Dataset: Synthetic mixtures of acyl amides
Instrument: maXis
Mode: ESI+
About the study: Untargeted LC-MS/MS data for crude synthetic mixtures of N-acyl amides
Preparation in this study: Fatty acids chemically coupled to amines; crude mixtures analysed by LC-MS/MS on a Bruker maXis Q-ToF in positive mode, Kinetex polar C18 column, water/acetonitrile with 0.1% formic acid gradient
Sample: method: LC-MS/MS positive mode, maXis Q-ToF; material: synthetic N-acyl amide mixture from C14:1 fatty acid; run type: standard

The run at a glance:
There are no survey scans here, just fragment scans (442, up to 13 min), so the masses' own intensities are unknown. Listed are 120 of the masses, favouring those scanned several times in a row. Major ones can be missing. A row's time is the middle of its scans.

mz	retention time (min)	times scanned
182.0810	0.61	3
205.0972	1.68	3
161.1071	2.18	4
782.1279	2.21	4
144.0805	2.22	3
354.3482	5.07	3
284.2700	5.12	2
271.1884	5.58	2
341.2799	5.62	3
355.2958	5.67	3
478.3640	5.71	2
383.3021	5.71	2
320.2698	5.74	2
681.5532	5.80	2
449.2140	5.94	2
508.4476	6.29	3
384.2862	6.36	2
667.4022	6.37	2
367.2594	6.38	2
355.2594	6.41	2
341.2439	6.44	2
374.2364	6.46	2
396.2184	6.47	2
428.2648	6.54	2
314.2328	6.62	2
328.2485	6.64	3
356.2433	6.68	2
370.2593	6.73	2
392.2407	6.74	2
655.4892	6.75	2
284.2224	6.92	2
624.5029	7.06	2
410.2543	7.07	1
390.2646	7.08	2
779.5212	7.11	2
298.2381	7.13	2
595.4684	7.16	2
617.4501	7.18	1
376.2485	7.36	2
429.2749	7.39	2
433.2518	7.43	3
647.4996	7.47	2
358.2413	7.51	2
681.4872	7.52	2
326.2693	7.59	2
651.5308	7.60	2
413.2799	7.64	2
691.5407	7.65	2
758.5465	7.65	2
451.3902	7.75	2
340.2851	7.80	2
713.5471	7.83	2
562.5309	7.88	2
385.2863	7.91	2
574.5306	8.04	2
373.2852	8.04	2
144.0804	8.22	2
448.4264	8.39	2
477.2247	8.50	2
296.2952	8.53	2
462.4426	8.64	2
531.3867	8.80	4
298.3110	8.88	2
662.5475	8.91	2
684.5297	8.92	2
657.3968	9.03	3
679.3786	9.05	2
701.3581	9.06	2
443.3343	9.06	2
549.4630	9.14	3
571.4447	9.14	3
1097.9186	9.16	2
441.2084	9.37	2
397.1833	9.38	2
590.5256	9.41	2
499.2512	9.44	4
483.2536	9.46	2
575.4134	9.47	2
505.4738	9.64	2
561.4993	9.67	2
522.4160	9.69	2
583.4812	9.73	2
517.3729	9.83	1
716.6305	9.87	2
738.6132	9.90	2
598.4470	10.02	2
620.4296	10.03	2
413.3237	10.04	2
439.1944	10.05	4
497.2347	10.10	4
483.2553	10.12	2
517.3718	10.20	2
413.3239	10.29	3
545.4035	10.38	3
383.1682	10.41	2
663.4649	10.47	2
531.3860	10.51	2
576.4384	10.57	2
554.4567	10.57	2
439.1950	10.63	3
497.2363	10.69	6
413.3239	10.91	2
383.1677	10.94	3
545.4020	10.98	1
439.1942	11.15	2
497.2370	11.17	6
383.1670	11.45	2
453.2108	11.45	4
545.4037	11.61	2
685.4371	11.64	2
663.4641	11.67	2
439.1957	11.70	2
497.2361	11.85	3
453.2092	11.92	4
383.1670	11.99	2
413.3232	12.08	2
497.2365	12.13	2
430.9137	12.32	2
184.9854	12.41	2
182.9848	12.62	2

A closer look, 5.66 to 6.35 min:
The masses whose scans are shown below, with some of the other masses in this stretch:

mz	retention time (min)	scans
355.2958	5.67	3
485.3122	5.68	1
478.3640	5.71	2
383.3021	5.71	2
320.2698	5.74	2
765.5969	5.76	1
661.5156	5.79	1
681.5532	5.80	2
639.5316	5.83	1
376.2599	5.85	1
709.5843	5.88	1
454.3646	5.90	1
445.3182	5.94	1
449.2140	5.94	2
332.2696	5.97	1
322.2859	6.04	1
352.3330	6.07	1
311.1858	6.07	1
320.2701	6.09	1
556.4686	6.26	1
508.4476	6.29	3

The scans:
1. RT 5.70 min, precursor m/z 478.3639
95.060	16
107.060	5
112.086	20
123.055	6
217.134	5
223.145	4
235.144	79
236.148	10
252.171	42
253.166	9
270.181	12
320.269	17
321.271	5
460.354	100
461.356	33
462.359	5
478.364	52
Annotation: Tentative composition C27H48N3O4+. This ion alone may not settle the call. Estimated probability 0.50.
Fragment ions:
- m/z 95.060 C5H7N2+
- m/z 107.060 C6H7N2+
- m/z 112.086 C5H10N3+
- m/z 123.055 C6H7N2O+
- m/z 217.134 C13H17N2O+
- m/z 235.144 C13H19N2O2+
- m/z 270.181 C13H24N3O3+
- m/z 320.269 C19H34N3O+
- m/z 460.354 C27H46N3O3+ loss of H2O
- m/z 478.364 C27H48N3O4+ (precursor)

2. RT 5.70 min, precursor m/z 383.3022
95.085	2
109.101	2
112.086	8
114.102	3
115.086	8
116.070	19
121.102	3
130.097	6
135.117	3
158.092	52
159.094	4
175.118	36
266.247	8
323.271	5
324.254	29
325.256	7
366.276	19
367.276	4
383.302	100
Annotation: The ion is C20H39N4O3+. Estimated probability 1.00. Class: Carboxylic acids and derivatives.
Fragment ions:
- m/z 95.085 C7H11+
- m/z 109.101 C8H13+
- m/z 112.086 C5H10N3+
- m/z 114.102 C5H12N3+
- m/z 115.086 C5H11N2O+
- m/z 116.070 C5H10NO2+
- m/z 121.102 C9H13+
- m/z 130.097 C5H12N3O+
- m/z 135.117 C10H15+
- m/z 158.092 C6H12N3O2+
- m/z 175.118 C6H15N4O2+
- m/z 266.247 C17H32NO+
- m/z 366.276 C20H36N3O3+ loss of NH3
- m/z 383.302 C20H39N4O3+ (precursor)

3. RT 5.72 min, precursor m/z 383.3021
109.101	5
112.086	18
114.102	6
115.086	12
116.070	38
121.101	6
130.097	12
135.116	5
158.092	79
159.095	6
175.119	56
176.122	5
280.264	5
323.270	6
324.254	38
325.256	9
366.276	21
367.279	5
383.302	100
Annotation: The ion is C20H39N4O3+. Estimated probability 1.00. Class: Carboxylic acids and derivatives.
Fragment ions:
- m/z 109.101 C8H13+
- m/z 112.086 C5H10N3+
- m/z 114.102 C5H12N3+
- m/z 115.086 C5H11N2O+
- m/z 116.070 C5H10NO2+
- m/z 121.101 C9H13+
- m/z 130.097 C5H12N3O+
- m/z 135.116 C10H15+
- m/z 158.092 C6H12N3O2+
- m/z 175.119 C6H15N4O2+
- m/z 280.264 C18H34NO+
- m/z 366.276 C20H36N3O3+ loss of NH3
- m/z 383.302 C20H39N4O3+ (precursor)

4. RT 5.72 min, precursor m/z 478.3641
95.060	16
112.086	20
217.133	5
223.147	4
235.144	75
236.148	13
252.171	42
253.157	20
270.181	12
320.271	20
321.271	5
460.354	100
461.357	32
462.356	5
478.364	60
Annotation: C27H48N3O4+ fits the precursor's mass; [M+H]+ of C27H47N3O4. Structure not assigned.
Fragment ions:
- m/z 95.060 C5H7N2+
- m/z 112.086 C5H10N3+
- m/z 217.133 C13H17N2O+
- m/z 223.147 C17H19+
- m/z 235.144 C13H19N2O2+
- m/z 253.157 C18H21O+
- m/z 270.181 C13H24N3O3+
- m/z 320.271 C21H36O2+•
- m/z 460.354 C27H46N3O3+ loss of H2O
- m/z 478.364 C27H48N3O4+ (precursor)

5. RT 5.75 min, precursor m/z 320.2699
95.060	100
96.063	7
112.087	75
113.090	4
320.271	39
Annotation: The ion is C19H34N3O+. Estimated probability 1.00.
Fragment ions:
- m/z 95.060 C5H7N2+
- m/z 112.087 C5H10N3+
- m/z 320.271 C19H34N3O+ (precursor)

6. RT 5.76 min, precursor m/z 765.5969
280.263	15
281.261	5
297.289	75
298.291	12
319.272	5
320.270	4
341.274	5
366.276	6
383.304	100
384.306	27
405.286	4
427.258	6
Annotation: C40H77N8O6+; most likely C20H38N4O3 as [2M+H]+. No structure assigned. This ion alone may not settle the call. Estimated probability 0.85.
Fragment ions:
- m/z 280.263 C18H34NO+
- m/z 297.289 C18H37N2O+
- m/z 320.270 C19H34N3O+
- m/z 383.304 C25H39N2O+
- m/z 405.286 C22H37N4O3+

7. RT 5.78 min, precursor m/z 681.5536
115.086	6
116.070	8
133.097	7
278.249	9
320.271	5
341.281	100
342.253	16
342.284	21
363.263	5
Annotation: C38H73N4O6+; most likely C19H36N2O3 as [2M+H]+. No structure assigned. This ion alone may not settle the call. Estimated probability 0.84.
Fragment ions:
- m/z 115.086 C5H11N2O+
- m/z 116.070 C5H10NO2+
- m/z 133.097 C5H13N2O2+
- m/z 341.281 C19H37N2O3+
- m/z 342.253 C21H32N3O+
- m/z 363.263 C21H35N2O3+

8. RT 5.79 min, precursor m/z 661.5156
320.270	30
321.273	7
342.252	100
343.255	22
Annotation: C38H66N6NaO2+; most likely C19H33N3O as [2M+Na]+. No structure assigned. This ion alone may not settle the call. Estimated probability 0.92.
Fragment ions:
- m/z 320.270 C19H34N3O+

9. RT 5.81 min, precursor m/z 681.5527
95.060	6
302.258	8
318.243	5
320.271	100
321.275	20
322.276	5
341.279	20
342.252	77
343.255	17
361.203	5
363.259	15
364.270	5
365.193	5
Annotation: C38H73N4O6+; most likely C19H36N2O3 as [2M+H]+. No structure assigned. Estimated probability 0.85. Class: Carboxylic acids and derivatives. This ion alone may not settle the call.
Fragment ions:
- m/z 95.060 C5H7N2+
- m/z 302.258 C19H32N3+
- m/z 318.243 C20H32NO2+
- m/z 320.271 C21H36O2+•
- m/z 341.279 C19H37N2O3+
- m/z 342.252 C21H32N3O+
- m/z 363.259 C16H35N4O5+

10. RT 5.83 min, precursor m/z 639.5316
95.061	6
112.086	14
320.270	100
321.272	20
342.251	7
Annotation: Comes out with scan 8, and together they fit one molecule, C19H33N3O, as [2M+Na]+ there and [2M+H]+ here. That would make the ion C38H67N6O2+.
Fragment ions:
- m/z 95.061 C5H7N2+
- m/z 112.086 C5H10N3+

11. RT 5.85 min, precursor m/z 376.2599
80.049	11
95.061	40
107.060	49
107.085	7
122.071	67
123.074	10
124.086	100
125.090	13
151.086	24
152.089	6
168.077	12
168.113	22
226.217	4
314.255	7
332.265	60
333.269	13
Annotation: Low-mass fragments fit 168.113 C8H14N3O+, 124.086 C6H10N3+, 122.071 C6H8N3+, 107.085 C8H11+, 107.060 C6H7N2+, 95.061 C5H7N2+, 80.049 C5H6N+.

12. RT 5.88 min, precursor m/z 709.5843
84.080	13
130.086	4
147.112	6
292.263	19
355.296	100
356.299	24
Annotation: C40H77N4O6+; most likely C20H38N2O3 as [2M+H]+. No structure assigned. This ion alone may not settle the call. Estimated probability 0.73.
Fragment ions:
- m/z 84.080 C5H10N+
- m/z 130.086 C6H12NO2+
- m/z 147.112 C6H15N2O2+
- m/z 292.263 C19H34NO+
- m/z 355.296 C20H39N2O3+

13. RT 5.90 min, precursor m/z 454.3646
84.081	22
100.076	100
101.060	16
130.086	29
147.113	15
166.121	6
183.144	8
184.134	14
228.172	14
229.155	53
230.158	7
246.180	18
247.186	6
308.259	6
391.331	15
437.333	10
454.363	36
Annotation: Tentative composition C25H48N3O4+. Estimated probability 0.73.
Fragment ions:
- m/z 84.081 C5H10N+
- m/z 100.076 C5H10NO+
- m/z 101.060 C5H9O2+
- m/z 130.086 C6H12NO2+
- m/z 147.113 C6H15N2O2+
- m/z 229.155 C11H21N2O3+
- m/z 246.180 C11H24N3O3+
- m/z 308.259 C19H34NO2+
- m/z 391.331 C24H43N2O2+ loss of CH5NO2
- m/z 454.363 C25H48N3O4+ (precursor)

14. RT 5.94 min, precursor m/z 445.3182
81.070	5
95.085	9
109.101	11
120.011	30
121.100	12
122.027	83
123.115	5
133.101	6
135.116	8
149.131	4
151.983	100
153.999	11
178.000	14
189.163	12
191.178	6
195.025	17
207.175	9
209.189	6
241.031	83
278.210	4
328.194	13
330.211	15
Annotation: Low-mass fragments fit 135.116 C10H15+, 133.101 C10H13+, 121.100 C9H13+, 109.101 C8H13+, 95.085 C7H11+.

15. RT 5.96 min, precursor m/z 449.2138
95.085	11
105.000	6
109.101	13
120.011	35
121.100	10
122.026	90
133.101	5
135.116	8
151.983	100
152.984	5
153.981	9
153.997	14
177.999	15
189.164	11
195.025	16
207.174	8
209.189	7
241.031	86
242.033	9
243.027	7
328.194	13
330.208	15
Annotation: C20H37N2O5S2+; most likely C20H36N2O5S2 as [M+H]+. No structure assigned. Estimated probability 0.97.
Fragment ions:
- m/z 95.085 C7H11+
- m/z 105.000 C3H5O2S+
- m/z 109.101 C8H13+
- m/z 120.011 C3H6NO2S+
- m/z 121.100 C9H13+
- m/z 122.026 C3H8NO2S+
- m/z 133.101 C10H13+
- m/z 135.116 C10H15+
- m/z 151.983 C3H6NO2S2+
- m/z 153.981 C2H4NO5S+
- m/z 177.999 C5H8NO2S2+
- m/z 189.164 C14H21+
- m/z 207.174 C14H23O+
- m/z 209.189 C14H25O+
- m/z 328.194 C17H30NO3S+
- m/z 330.208 C17H32NO3S+

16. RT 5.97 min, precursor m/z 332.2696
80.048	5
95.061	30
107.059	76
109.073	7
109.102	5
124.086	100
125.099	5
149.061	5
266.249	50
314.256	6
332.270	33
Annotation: C20H34N3O+; most likely C20H33N3O as [M+H]+. No structure assigned. Estimated probability 0.88.
Fragment ions:
- m/z 95.061 C5H7N2+
- m/z 107.059 C6H7N2+
- m/z 124.086 C6H10N3+
- m/z 332.270 C20H34N3O+ (precursor)

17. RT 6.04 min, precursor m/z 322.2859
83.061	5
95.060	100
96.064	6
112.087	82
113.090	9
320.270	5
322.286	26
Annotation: C19H36N3O+; most likely C19H35N3O as [M+H]+. No structure assigned. Estimated probability 1.00. Class: Fatty Acyls.
Fragment ions:
- m/z 83.061 C4H7N2+
- m/z 95.060 C5H7N2+
- m/z 112.087 C5H10N3+
- m/z 322.286 C19H36N3O+ (precursor)
Candidates for C19H35N3O [M+H]+, with the chance of each:
- histamine-C14:0, CCCCCCCCCCCCCC(=O)NCCc1ncc[nH]1, p=0.17
- none of these, p=0.83

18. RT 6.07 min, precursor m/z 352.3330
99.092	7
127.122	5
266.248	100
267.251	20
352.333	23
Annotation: Tentative formulas, best first: C21H42N3O+ 0.72. Top candidate: [M+H]+ of C21H41N3O. Under C21H42N3O+: fragment formulas: 266.248 C17H32NO+, 127.122 C7H15N2+, 99.092 C5H11N2+.

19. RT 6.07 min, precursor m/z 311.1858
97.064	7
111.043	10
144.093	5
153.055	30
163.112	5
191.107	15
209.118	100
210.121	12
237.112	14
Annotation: Tentative composition C17H27O5+. The call may need more than this one scan.

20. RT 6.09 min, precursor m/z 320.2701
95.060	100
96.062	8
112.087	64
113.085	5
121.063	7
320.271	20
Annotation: C19H34N3O+; most likely C19H33N3O as [M+H]+. No structure assigned. Estimated probability 1.00.
Fragment ions:
- m/z 95.060 C5H7N2+
- m/z 112.087 C5H10N3+
- m/z 320.271 C19H34N3O+ (precursor)

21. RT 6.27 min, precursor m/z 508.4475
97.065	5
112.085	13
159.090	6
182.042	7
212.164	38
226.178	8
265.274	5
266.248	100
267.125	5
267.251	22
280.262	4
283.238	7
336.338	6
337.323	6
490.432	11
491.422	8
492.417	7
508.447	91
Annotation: Tentative formulas, best first: C30H58N3O3+ 0.73. Top candidate: [M+H]+ of C30H57N3O3. Under C30H58N3O3+: fragments: 283.238 C16H31N2O2+, 280.262 C18H34NO+, 266.248 C17H32NO+, 212.164 C12H22NO2+, 97.065 C6H9O+.

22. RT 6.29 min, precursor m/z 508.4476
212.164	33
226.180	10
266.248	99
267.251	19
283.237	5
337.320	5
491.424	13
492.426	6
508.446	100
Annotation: C30H58N3O3+; most likely C30H57N3O3 as [M+H]+. No structure assigned. Estimated probability 0.77.
Fragment ions:
- m/z 212.164 C12H22NO2+
- m/z 226.180 C13H24NO2+
- m/z 266.248 C17H32NO+
- m/z 283.237 C16H31N2O2+
- m/z 337.320 C21H41N2O+
- m/z 508.446 C30H58N3O3+ (precursor)

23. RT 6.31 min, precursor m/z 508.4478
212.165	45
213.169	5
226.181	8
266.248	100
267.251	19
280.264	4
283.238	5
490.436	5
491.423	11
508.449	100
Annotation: C30H58N3O3+; most likely C30H57N3O3 as [M+H]+. No structure assigned. Estimated probability 0.78.
Fragment ions:
- m/z 212.165 C12H22NO2+
- m/z 226.181 C13H24NO2+
- m/z 266.248 C17H32NO+
- m/z 283.238 C16H31N2O2+
- m/z 490.436 C30H56N3O2+ loss of H2O
- m/z 508.449 C30H58N3O3+ (precursor)

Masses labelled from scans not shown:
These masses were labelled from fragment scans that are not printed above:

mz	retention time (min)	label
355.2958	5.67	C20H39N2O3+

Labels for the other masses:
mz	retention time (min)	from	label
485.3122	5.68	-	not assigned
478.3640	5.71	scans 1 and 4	probably C27H47N3O4 [M+H]+
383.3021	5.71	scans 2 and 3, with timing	probably [M+H]+ of the molecule that gives 765.5969 (C20H38N4O3)
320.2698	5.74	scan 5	C19H34N3O+
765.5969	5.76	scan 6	probably C20H38N4O3 [2M+H]+
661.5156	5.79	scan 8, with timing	probably [2M+Na]+ of the molecule that gives 639.5316 (C19H33N3O)
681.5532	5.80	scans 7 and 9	probably C19H36N2O3 [2M+H]+
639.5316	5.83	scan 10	probably C19H33N3O [2M+H]+
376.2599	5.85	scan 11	not assigned
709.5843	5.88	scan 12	probably C20H38N2O3 [2M+H]+
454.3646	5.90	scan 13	tentatively C25H48N3O4+
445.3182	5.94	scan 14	not assigned
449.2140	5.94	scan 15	probably C20H36N2O5S2 [M+H]+
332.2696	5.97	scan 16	probably C20H33N3O [M+H]+
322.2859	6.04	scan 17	probably C19H35N3O [M+H]+
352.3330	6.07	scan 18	not assigned
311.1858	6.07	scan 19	tentatively C17H27O5+
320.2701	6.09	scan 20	probably C19H33N3O [M+H]+
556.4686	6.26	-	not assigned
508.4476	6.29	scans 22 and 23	probably C30H57N3O3 [M+H]+

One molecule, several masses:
- At 5.76 min, 2 masses probably come from one molecule, C20H38N4O3: 765.5969 [2M+H]+ and 383.3021 [M+H]+.
- At 5.83 min, 2 masses probably come from one molecule, C19H33N3O: 639.5316 [2M+H]+ and 661.5156 [2M+Na]+.